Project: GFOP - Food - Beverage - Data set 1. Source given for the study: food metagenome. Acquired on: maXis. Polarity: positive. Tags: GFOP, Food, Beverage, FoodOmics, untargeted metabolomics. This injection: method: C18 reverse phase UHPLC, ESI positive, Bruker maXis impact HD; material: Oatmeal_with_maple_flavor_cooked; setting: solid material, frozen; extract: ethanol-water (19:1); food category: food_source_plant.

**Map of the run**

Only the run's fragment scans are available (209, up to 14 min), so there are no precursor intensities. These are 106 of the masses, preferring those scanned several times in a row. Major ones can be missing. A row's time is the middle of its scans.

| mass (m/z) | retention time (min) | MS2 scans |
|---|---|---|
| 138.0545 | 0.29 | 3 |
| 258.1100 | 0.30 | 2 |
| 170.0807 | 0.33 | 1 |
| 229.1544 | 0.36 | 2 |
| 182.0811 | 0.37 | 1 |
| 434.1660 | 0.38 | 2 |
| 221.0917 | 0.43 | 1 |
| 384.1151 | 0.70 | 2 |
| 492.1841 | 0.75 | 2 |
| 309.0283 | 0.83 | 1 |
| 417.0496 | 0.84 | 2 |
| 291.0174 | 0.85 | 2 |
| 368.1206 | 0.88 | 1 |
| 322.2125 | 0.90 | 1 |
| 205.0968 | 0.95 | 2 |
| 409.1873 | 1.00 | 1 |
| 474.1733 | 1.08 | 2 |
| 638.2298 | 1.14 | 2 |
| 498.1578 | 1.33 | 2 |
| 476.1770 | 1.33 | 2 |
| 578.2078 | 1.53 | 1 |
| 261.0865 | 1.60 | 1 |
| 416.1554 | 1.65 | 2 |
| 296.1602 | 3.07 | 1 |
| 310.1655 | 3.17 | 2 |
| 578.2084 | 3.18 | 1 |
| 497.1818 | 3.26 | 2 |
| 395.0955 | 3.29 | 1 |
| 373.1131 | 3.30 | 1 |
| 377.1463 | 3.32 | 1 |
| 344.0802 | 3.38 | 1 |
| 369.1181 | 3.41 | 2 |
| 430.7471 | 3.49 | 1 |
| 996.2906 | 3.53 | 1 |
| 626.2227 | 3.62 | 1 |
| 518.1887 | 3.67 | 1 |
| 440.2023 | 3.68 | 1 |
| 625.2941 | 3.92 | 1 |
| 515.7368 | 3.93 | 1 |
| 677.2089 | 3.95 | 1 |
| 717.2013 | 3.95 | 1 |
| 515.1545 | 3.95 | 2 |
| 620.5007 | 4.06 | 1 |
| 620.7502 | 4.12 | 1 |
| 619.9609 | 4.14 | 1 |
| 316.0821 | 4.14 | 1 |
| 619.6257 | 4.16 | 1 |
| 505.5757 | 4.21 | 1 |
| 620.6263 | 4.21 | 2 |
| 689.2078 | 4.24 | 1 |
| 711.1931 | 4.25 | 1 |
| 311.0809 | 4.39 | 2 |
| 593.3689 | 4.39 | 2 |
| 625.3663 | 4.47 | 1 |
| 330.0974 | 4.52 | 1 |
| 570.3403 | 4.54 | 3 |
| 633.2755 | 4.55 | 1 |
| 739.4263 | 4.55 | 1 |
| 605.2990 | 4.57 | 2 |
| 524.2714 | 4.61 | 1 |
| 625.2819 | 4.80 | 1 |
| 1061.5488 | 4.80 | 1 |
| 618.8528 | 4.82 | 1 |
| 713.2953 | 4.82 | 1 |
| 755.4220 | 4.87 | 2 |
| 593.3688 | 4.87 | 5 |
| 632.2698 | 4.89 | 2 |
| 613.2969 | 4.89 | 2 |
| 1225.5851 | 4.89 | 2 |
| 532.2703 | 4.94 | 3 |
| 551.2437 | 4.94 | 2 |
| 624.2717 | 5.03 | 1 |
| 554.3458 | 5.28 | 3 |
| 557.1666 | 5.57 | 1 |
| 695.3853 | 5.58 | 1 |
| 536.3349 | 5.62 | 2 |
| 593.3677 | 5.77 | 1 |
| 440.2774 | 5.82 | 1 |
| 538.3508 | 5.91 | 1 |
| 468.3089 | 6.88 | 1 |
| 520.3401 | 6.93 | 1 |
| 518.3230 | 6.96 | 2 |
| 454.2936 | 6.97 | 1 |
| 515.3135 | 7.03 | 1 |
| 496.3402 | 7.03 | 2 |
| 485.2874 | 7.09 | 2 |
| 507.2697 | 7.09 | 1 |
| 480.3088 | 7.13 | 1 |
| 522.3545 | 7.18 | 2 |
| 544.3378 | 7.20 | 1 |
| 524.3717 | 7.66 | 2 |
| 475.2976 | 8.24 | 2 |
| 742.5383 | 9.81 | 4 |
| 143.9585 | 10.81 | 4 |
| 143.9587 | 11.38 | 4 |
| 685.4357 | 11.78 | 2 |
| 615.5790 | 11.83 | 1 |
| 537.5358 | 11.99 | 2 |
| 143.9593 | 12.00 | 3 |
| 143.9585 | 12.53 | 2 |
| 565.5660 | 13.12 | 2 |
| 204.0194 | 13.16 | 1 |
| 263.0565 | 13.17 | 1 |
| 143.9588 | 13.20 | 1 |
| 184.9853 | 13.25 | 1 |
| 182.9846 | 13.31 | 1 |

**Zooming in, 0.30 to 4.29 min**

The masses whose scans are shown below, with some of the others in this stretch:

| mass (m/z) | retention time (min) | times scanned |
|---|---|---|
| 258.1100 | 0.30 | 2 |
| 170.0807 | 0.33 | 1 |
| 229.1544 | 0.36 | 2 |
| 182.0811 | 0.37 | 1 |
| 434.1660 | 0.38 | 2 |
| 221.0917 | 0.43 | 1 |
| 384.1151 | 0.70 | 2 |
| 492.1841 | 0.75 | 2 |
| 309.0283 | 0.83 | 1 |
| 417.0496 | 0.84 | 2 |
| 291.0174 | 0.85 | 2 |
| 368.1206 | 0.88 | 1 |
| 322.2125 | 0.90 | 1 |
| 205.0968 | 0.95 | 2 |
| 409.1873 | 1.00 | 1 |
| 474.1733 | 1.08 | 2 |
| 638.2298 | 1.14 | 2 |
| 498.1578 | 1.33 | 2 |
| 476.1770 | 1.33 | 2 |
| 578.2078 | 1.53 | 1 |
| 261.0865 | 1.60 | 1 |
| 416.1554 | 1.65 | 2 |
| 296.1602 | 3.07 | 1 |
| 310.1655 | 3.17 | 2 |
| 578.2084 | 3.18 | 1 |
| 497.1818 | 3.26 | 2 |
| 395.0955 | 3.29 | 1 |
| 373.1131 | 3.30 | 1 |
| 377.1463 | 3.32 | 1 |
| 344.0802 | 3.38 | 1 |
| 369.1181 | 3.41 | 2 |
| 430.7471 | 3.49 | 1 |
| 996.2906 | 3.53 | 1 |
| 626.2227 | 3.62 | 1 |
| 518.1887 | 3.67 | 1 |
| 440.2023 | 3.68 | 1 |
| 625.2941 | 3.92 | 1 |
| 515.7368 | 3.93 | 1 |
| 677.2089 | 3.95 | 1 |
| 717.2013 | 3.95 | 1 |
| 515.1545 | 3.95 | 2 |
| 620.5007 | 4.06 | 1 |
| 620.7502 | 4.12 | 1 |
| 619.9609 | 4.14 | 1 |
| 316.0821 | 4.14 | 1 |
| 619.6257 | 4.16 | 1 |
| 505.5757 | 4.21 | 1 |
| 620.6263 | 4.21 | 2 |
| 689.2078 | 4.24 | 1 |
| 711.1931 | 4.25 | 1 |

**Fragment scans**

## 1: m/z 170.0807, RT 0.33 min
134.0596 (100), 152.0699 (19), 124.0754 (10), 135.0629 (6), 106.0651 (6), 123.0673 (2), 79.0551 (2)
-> Assigned ions: 152.0699 C8H10NO2+, 134.0596 C8H8NO+, 124.0754 C7H10NO+, 106.0651 C7H8N+, 79.0551 C6H7+. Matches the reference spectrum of pyridoxine. Formula C8H11NO3, ion [M+H]+, structure Cc1ncc(CO)c(CO)c1O. Compound class: Organoheterocyclic compounds / Pyridines and derivatives.

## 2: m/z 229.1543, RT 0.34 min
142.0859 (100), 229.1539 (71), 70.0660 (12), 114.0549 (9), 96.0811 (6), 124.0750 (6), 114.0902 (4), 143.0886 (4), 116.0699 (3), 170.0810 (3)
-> Assigned product ions: 142.0859 C7H12NO2+, 70.0660 C4H8N+. [M]+ of C11H21N2O3; best candidate, uncertain: Tmap, CC(C(=O)N1CCCC1C(=O)[O-])[N+](C)(C)C.
Possible structures (probability):
- Tmap, CC(C(=O)N1CCCC1C(=O)[O-])[N+](C)(C)C as [M]+: 0.69
- C[N+](C)(C)CCC(=O)N1CCCC1C(=O)O as [M]+ (in silico): 0.03
- something else: 0.28

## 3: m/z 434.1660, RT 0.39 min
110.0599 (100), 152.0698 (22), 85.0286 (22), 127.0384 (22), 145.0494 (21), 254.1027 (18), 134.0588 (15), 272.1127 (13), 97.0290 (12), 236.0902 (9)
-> Fragment formulas: 254.1027 C12H16NO5+, 152.0698 C8H10NO2+, 145.0494 C6H9O4+, 127.0384 C6H7O3+, 110.0599 C6H8NO+, 85.0286 C4H5O2+. Likely formula C18H27NO11 ([M+H]+, ion C18H28NO11+).

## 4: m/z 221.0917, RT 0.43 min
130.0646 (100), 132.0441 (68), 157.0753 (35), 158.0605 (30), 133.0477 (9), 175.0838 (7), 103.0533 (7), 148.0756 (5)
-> Assigned product ions: 158.0605 C10H8NO+, 157.0753 C10H9N2+, 132.0441 C8H6NO+, 130.0646 C9H8N+. Likely formula C11H12N2O3 ([M+H]+, ion C11H13N2O3+). Class: Indoles and derivatives.
Possible structures for C11H12N2O3 [M+H]+ (probability):
- Oxindolylalanine, NC(CC1C(=O)Nc2ccccc21)C(=O)O: 0.39
- 2-amino-3-(3-hydroxyindol-3-yl)propanoic acid, NC(CC1(O)C=Nc2ccccc21)C(=O)O: 0.05
- 2-(3-amino-2-oxo-3,4-dihydro-1H-quinolin-4-yl)acetic acid, NC1C(=O)Nc2ccccc2C1CC(=O)O: 0.04
- NC1CC2(O)C(O)c3ccccc3N2C1=O (in silico): 0.03
- something else: 0.49

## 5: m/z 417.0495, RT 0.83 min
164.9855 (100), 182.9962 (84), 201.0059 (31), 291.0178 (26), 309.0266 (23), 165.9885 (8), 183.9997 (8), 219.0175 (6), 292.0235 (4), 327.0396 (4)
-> Candidate ion formulas, none certain: C17H13N4O7S+, score 0.20.

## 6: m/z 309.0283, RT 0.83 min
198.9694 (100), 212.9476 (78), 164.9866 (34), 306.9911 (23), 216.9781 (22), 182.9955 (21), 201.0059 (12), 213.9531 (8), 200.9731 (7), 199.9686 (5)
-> Likely inorganic or metal-containing ion.

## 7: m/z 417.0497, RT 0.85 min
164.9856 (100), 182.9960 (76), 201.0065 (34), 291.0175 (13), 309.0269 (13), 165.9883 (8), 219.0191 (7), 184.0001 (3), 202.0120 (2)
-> Candidate ion formulas, none certain: C17H13N4O7S+, score 0.51.

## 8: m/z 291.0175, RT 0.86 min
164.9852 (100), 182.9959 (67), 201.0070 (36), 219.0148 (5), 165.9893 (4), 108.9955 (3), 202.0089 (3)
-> Candidate ion formulas, none certain: C10H11O8S+, score 0.20.

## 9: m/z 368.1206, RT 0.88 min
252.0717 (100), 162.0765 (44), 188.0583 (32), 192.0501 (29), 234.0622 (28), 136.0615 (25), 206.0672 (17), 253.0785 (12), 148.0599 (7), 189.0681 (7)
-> Assigned ions: 253.0785 C6H13N4O7+, 252.0717 C9H10N5O4+, 234.0622 C9H8N5O3+, 206.0672 C8H8N5O2+, 192.0501 C6H10NO6+, 136.0615 C5H6N5+. Likely formula C14H17N5O7 ([M+H]+, ion C14H18N5O7+). Class: Purine nucleosides.
Possible structures for C14H17N5O7 [M+H]+ (probability):
- O=C(O)CC(Nc1ncnc2c1ncn2C1CC(O)C(CO)O1)C(=O)O (in silico): 0.21
- something else: 0.79

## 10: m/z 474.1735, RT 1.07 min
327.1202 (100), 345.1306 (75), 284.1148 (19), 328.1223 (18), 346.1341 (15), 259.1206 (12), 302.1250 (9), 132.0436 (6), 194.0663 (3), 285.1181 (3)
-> Assigned ions: 345.1306 C15H17N6O4+, 327.1202 C15H15N6O3+, 302.1250 C14H16N5O3+, 284.1148 C14H14N5O2+. [M+H]+ of C20H23N7O7, probably Folinic acid, Nc1nc(=O)c2c([nH]1)NCC(CNc1ccc(C(=O)NC(CCC(=O)O)C(=O)O)cc1)N2C=O. Class: Carboxylic acids and derivatives.
Possible structures for C20H23N7O7 [M+H]+ (probability):
- Folinic acid, Nc1nc(=O)c2c([nH]1)NCC(CNc1ccc(C(=O)NC(CCC(=O)O)C(=O)O)cc1)N2C=O: 0.75
- CN1C(=O)c2nc(N)nc(=O)n2CC1CNc1ccc(C(=O)NC(CCC(=O)O)C(=O)O)cc1: 0.05
- 10-Formyltetrahydrofolate, Nc1nc2c(c(=O)[nH]1)NC(CN(C=O)c1ccc(C(=O)NC(CCC(=O)O)C(=O)O)cc1)CN2: 0.03
- something else: 0.17

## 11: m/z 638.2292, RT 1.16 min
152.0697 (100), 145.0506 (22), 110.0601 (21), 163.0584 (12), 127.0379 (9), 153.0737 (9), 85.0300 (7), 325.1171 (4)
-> Fragment formulas: 152.0697 C8H10NO2+, 110.0601 C6H8NO+. The ion is C26H40NO17+.

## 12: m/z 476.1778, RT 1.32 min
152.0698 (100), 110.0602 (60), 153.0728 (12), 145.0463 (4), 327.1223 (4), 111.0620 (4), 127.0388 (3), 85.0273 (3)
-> Peaks explained: 152.0698 C8H10NO2+, 110.0602 C6H8NO+. Likely formula C20H29NO12 ([M+H]+, ion C20H30NO12+).

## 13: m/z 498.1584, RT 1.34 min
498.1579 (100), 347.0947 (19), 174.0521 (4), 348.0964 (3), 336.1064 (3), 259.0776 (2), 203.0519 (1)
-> Appears at about the same time as scan 12, and the two masses fit one molecule, C20H29NO12, as [M+H]+ there and [M+Na]+ here. So this ion is probably C20H29NNaO12+.
Possible structures for C20H29NO12 [M+Na]+ (probability):
- NC(=O)C(OC1OC(COC2OC(CO)C(O)C(O)C2O)C(O)C(O)C1O)c1ccccc1: 0.11
- something else: 0.89

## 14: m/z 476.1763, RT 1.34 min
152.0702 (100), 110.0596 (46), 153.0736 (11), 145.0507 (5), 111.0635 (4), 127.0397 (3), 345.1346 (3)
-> Peaks explained: 152.0702 C8H10NO2+, 110.0596 C6H8NO+. The ion is C20H30NO12+.

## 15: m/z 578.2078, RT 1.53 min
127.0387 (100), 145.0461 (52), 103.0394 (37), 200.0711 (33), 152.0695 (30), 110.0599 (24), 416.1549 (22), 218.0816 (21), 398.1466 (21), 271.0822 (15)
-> Assigned ions: 127.0387 C6H7O3+, 103.0394 C4H7O3+. Likely formula C24H35NO15 ([M+H]+, ion C24H36NO15+). Class: Saccharolipids.

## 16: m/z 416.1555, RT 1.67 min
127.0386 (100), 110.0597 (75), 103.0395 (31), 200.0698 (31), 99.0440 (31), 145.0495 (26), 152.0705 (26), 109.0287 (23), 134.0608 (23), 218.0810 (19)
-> Assigned ions: 127.0386 C6H7O3+, 110.0597 C6H8NO+. The ion is C18H26NO10+. Class: Saccharolipids.

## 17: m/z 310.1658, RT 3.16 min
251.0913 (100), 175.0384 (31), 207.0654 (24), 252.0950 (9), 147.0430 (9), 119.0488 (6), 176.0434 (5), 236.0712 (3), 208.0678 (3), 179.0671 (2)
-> Best ion formula, uncertain: C16H24NO5+. This scan alone may not settle the call.

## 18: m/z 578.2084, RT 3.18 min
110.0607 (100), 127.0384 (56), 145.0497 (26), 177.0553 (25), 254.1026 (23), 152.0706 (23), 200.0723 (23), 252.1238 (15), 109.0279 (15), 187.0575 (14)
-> Peaks explained: 254.1026 C12H16NO5+, 177.0553 C10H9O3+, 152.0706 C8H10NO2+, 145.0497 C6H9O4+, 127.0384 C6H7O3+, 110.0607 C6H8NO+. Likely formula C24H35NO15 ([M+H]+, ion C24H36NO15+).

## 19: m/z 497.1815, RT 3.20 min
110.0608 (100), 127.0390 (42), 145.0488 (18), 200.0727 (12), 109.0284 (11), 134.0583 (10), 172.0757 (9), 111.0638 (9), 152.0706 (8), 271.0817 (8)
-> Low-mass fragments fit 152.0706 C8H10NO2+, 127.0390 C6H7O3+, 109.0284 C6H5O2+.

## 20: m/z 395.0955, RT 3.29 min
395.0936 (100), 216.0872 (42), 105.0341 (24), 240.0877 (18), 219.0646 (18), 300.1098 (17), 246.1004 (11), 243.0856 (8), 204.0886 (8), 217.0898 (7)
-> The ion is C16H20NaO10+. This scan alone may not settle the call.

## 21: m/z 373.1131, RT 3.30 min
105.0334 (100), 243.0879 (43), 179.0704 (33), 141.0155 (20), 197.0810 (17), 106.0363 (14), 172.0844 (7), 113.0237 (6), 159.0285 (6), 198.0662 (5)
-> [M+H]+ of C16H20O10; probably O=C(OCC(O)COC1OC(C(=O)O)C(O)C(O)C1O)c1ccccc1 or a near isomer. Another ion of the same compound would help confirm this.

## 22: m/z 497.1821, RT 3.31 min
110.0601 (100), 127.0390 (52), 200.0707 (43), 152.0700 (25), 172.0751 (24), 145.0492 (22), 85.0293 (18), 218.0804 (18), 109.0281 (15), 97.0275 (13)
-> Candidate ion formulas, none certain: C28H25N4O5+, score 0.10. Low-mass fragments fit 127.0390 C6H7O3+, 110.0601 C6H8NO+, 109.0281 C6H5O2+.

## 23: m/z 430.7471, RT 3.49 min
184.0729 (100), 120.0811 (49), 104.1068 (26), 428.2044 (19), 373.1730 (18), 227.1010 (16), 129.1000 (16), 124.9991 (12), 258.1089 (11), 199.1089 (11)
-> Low-mass fragments fit 120.0811 C8H10N+, 104.1068 C5H14NO+.

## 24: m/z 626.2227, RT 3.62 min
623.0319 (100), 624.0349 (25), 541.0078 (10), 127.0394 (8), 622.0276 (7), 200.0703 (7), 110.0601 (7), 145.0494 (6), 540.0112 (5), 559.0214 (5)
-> Low-mass fragments fit 145.0494 C6H9O4+, 127.0394 C6H7O3+, 110.0601 C6H8NO+.

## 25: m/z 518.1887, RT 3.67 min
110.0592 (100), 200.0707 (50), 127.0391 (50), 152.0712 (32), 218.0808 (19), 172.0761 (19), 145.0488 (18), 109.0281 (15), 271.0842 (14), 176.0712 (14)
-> Low-mass fragments fit 127.0391 C6H7O3+, 109.0281 C6H5O2+.

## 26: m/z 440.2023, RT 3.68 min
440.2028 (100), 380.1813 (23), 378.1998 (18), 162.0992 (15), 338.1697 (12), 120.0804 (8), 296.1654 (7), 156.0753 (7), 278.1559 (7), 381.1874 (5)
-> Mass differences fit C2H4O2 to 380.1813. Low-mass fragments fit 120.0804 C8H10N+.

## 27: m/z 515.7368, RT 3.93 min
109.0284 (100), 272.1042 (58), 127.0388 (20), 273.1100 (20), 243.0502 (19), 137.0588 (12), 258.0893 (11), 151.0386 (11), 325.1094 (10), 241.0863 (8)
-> Low-mass fragments fit 127.0388 C6H7O3+, 109.0284 C6H5O2+.

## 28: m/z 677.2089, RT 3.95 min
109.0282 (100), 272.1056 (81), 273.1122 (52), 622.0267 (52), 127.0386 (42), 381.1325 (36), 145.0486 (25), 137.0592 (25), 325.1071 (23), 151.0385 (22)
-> Low-mass fragments fit 109.0282 C6H5O2+.

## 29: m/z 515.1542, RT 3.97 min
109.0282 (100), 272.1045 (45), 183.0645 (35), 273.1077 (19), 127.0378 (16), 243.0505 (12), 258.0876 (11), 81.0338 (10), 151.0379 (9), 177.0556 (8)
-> Low-mass fragments fit 109.0282 C6H5O2+, 81.0338 C5H5O+.

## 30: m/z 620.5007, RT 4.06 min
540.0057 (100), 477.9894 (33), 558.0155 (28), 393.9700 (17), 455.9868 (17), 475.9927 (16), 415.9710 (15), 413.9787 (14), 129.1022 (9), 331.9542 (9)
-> Likely inorganic or metal-containing ion.

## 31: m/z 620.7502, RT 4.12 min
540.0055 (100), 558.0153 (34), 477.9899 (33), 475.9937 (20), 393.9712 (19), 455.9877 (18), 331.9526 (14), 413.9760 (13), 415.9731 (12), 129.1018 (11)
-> Likely inorganic or metal-containing ion.

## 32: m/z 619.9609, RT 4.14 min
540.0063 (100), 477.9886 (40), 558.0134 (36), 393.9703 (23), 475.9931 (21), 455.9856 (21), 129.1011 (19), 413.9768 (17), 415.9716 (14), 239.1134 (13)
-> Unassigned.

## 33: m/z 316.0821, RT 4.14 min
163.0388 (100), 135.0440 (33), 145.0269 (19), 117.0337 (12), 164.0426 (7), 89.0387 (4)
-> Fragments: 163.0388 C9H7O3+, 135.0440 C8H7O2+, 117.0337 C8H5O+. The ion is C16H14NO6+. Class: Cinnamic acids and derivatives.

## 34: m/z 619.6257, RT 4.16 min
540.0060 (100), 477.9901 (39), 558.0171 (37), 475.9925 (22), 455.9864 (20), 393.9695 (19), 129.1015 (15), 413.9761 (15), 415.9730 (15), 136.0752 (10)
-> Likely inorganic or metal-containing ion.

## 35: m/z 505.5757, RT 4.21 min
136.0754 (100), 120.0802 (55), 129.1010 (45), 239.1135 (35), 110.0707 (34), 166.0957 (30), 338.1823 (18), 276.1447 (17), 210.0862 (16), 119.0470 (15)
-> Low-mass fragments fit 136.0754 C8H10NO+, 120.0802 C8H10N+, 110.0707 C5H8N3+.

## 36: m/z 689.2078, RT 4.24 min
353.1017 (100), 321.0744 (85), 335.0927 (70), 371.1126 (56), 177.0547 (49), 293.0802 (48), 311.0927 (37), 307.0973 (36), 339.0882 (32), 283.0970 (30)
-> Assigned product ions: 371.1126 C20H19O7+, 353.1017 C20H17O6+, 321.0744 C19H13O5+. Likely formula C33H36O16 ([M+H]+, ion C33H37O16+).

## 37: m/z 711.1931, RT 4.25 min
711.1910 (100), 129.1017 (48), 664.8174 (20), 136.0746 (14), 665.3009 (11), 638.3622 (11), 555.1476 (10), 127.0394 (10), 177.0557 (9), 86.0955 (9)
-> Low-mass fragments fit 127.0394 C6H7O3+.

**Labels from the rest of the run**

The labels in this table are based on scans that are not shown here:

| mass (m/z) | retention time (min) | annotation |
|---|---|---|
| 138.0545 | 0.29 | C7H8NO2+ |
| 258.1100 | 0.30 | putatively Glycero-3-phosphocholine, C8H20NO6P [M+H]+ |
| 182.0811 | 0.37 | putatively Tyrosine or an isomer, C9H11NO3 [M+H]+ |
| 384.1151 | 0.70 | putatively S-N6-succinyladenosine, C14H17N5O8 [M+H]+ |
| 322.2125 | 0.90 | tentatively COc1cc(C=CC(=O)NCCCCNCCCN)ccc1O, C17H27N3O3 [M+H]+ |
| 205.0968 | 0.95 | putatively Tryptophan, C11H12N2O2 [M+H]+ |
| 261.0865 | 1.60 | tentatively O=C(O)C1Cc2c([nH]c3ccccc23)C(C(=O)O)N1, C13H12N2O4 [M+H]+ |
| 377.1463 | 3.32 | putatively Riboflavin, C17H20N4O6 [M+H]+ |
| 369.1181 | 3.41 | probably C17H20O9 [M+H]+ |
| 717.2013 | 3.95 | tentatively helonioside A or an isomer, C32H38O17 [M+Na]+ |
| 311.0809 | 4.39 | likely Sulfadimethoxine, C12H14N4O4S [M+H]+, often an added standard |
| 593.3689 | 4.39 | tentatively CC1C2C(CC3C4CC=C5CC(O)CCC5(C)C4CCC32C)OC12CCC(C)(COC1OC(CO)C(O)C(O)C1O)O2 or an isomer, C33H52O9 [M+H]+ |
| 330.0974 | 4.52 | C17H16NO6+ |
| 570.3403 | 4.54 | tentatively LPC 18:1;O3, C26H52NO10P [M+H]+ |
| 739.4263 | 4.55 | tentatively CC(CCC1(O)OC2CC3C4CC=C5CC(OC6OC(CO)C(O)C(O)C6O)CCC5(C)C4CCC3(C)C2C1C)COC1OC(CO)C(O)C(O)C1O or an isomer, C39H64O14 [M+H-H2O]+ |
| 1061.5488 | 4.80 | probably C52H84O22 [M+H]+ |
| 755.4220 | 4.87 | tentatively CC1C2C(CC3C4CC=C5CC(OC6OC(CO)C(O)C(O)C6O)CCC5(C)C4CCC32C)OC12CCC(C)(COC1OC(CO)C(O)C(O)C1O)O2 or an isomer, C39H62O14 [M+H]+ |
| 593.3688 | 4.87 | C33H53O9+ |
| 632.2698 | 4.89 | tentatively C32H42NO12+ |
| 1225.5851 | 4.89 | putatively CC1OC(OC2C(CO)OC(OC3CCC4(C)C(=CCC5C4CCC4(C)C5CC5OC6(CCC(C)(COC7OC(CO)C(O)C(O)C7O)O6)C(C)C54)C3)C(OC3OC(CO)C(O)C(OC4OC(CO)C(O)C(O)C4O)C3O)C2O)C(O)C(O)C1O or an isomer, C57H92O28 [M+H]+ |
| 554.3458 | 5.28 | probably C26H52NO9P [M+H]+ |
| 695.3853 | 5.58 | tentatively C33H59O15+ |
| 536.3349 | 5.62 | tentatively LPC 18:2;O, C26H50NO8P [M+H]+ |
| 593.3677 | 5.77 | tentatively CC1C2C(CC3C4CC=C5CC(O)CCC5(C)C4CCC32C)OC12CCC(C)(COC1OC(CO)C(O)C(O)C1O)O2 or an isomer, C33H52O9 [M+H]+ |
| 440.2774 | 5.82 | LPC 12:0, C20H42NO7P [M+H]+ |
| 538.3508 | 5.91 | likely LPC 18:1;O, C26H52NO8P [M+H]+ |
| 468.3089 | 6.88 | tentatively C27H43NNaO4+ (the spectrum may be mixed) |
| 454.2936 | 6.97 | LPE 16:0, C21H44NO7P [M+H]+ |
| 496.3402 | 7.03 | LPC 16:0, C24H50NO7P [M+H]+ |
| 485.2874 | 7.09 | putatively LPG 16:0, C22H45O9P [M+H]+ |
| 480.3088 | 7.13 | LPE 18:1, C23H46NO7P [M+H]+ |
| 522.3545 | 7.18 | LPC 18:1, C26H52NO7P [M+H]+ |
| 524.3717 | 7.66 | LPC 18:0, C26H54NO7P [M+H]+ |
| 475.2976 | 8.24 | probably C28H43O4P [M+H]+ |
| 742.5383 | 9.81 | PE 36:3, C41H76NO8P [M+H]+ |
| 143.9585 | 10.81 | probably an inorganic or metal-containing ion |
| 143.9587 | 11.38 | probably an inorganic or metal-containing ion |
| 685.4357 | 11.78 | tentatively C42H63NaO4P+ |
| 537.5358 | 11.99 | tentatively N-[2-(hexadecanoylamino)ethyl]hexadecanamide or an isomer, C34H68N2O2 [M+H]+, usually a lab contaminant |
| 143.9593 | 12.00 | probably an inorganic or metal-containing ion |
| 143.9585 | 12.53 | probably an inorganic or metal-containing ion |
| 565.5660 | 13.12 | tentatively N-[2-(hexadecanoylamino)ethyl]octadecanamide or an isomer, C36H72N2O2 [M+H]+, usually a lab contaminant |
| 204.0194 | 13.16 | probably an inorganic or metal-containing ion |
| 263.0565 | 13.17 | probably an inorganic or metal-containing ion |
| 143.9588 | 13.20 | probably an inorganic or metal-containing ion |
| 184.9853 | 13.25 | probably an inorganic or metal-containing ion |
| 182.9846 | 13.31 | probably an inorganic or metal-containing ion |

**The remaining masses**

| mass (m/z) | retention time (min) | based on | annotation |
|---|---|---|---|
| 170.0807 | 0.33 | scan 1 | putatively pyridoxine, C8H11NO3 [M+H]+ |
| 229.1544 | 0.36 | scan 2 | tentatively Tmap, C11H21N2O3 [M]+ |
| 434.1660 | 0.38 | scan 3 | probably C18H27NO11 [M+H]+ |
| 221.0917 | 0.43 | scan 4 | probably C11H12N2O3 [M+H]+ |
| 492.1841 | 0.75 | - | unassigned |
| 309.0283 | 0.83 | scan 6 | probably an inorganic or metal-containing ion |
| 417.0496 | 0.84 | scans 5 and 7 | unassigned |
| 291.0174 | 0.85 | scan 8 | unassigned |
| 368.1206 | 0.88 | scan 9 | probably C14H17N5O7 [M+H]+ |
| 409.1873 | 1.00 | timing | probably [2M+H]+ of the molecule that gives 205.0968 (putatively Tryptophan) |
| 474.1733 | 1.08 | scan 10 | likely Folinic acid, C20H23N7O7 [M+H]+ |
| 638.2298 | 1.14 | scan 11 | C26H40NO17+ |
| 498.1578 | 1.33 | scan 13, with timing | probably [M+Na]+ of the molecule that gives 476.1770 (C20H29NO12) |
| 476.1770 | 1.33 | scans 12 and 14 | probably C20H29NO12 [M+H]+ |
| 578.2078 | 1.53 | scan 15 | probably C24H35NO15 [M+H]+ |
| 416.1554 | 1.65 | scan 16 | C18H26NO10+ |
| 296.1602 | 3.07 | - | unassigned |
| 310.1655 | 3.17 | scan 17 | tentatively C16H24NO5+ |
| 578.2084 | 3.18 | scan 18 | probably C24H35NO15 [M+H]+ |
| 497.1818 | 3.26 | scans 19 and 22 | unassigned |
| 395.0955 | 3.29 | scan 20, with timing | probably [M+Na]+ of the molecule that gives 373.1131 (likely O=C(OCC(O)COC1OC(C(=O)O)C(O)C(O)C1O)c1ccccc1 or an isomer) |
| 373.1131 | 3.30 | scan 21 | likely O=C(OCC(O)COC1OC(C(=O)O)C(O)C(O)C1O)c1ccccc1 or an isomer, C16H20O10 [M+H]+ |
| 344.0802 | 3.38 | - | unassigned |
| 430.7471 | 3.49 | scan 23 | unassigned |
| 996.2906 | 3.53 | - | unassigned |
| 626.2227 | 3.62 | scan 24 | unassigned |
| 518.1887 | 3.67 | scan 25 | unassigned |
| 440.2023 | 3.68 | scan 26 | unassigned |
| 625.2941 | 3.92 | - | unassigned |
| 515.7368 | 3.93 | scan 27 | unassigned |
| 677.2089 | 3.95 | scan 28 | unassigned |
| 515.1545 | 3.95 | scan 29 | unassigned |
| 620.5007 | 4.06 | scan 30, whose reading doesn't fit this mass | unassigned |
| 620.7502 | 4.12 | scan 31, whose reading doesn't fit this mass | unassigned |
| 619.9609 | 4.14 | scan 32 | unassigned |
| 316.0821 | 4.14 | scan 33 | C16H14NO6+ |
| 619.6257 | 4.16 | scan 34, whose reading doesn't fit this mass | unassigned |
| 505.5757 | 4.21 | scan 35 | unassigned |
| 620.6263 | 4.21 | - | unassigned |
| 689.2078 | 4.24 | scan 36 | probably C33H36O16 [M+H]+ |
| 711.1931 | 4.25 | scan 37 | unassigned |
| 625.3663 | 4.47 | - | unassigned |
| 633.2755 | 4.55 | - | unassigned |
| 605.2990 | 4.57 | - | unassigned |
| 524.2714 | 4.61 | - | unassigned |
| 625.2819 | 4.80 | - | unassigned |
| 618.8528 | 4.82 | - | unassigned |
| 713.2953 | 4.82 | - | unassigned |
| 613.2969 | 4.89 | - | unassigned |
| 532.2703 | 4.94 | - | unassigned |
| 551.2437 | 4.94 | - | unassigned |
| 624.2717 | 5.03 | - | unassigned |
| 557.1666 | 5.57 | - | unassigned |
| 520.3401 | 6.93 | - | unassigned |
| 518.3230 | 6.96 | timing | probably [M+Na]+ of the molecule that gives 496.3402 (LPC 16:0) |
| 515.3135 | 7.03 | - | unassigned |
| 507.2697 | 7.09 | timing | probably [M+Na]+ of the molecule that gives 485.2874 (putatively LPG 16:0) |
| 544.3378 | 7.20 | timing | probably [M+Na]+ of the molecule that gives 522.3545 (LPC 18:1) |
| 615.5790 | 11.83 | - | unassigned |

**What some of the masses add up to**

- At 0.95 min, 2 masses probably come from one molecule, putatively Tryptophan (C11H12N2O2): 205.0968 [M+H]+ and 409.1873 [2M+H]+.
- At 1.33 min, 2 masses probably come from one molecule, C20H29NO12: 476.1770 [M+H]+ and 498.1578 [M+Na]+.
- At 3.30 min, 2 masses probably come from one molecule, likely O=C(OCC(O)COC1OC(C(=O)O)C(O)C(O)C1O)c1ccccc1 or an isomer (C16H20O10): 373.1131 [M+H]+ and 395.0955 [M+Na]+.
- At 7.03 min, 2 masses probably come from one molecule, LPC 16:0 (C24H50NO7P): 496.3402 [M+H]+ and 518.3230 [M+Na]+.
- At 7.09 min, 2 masses probably come from one molecule, putatively LPG 16:0 (C22H45O9P): 485.2874 [M+H]+ and 507.2697 [M+Na]+.
- At 7.18 min, 2 masses probably come from one molecule, LPC 18:1 (C26H52NO7P): 522.3545 [M+H]+ and 544.3378 [M+Na]+.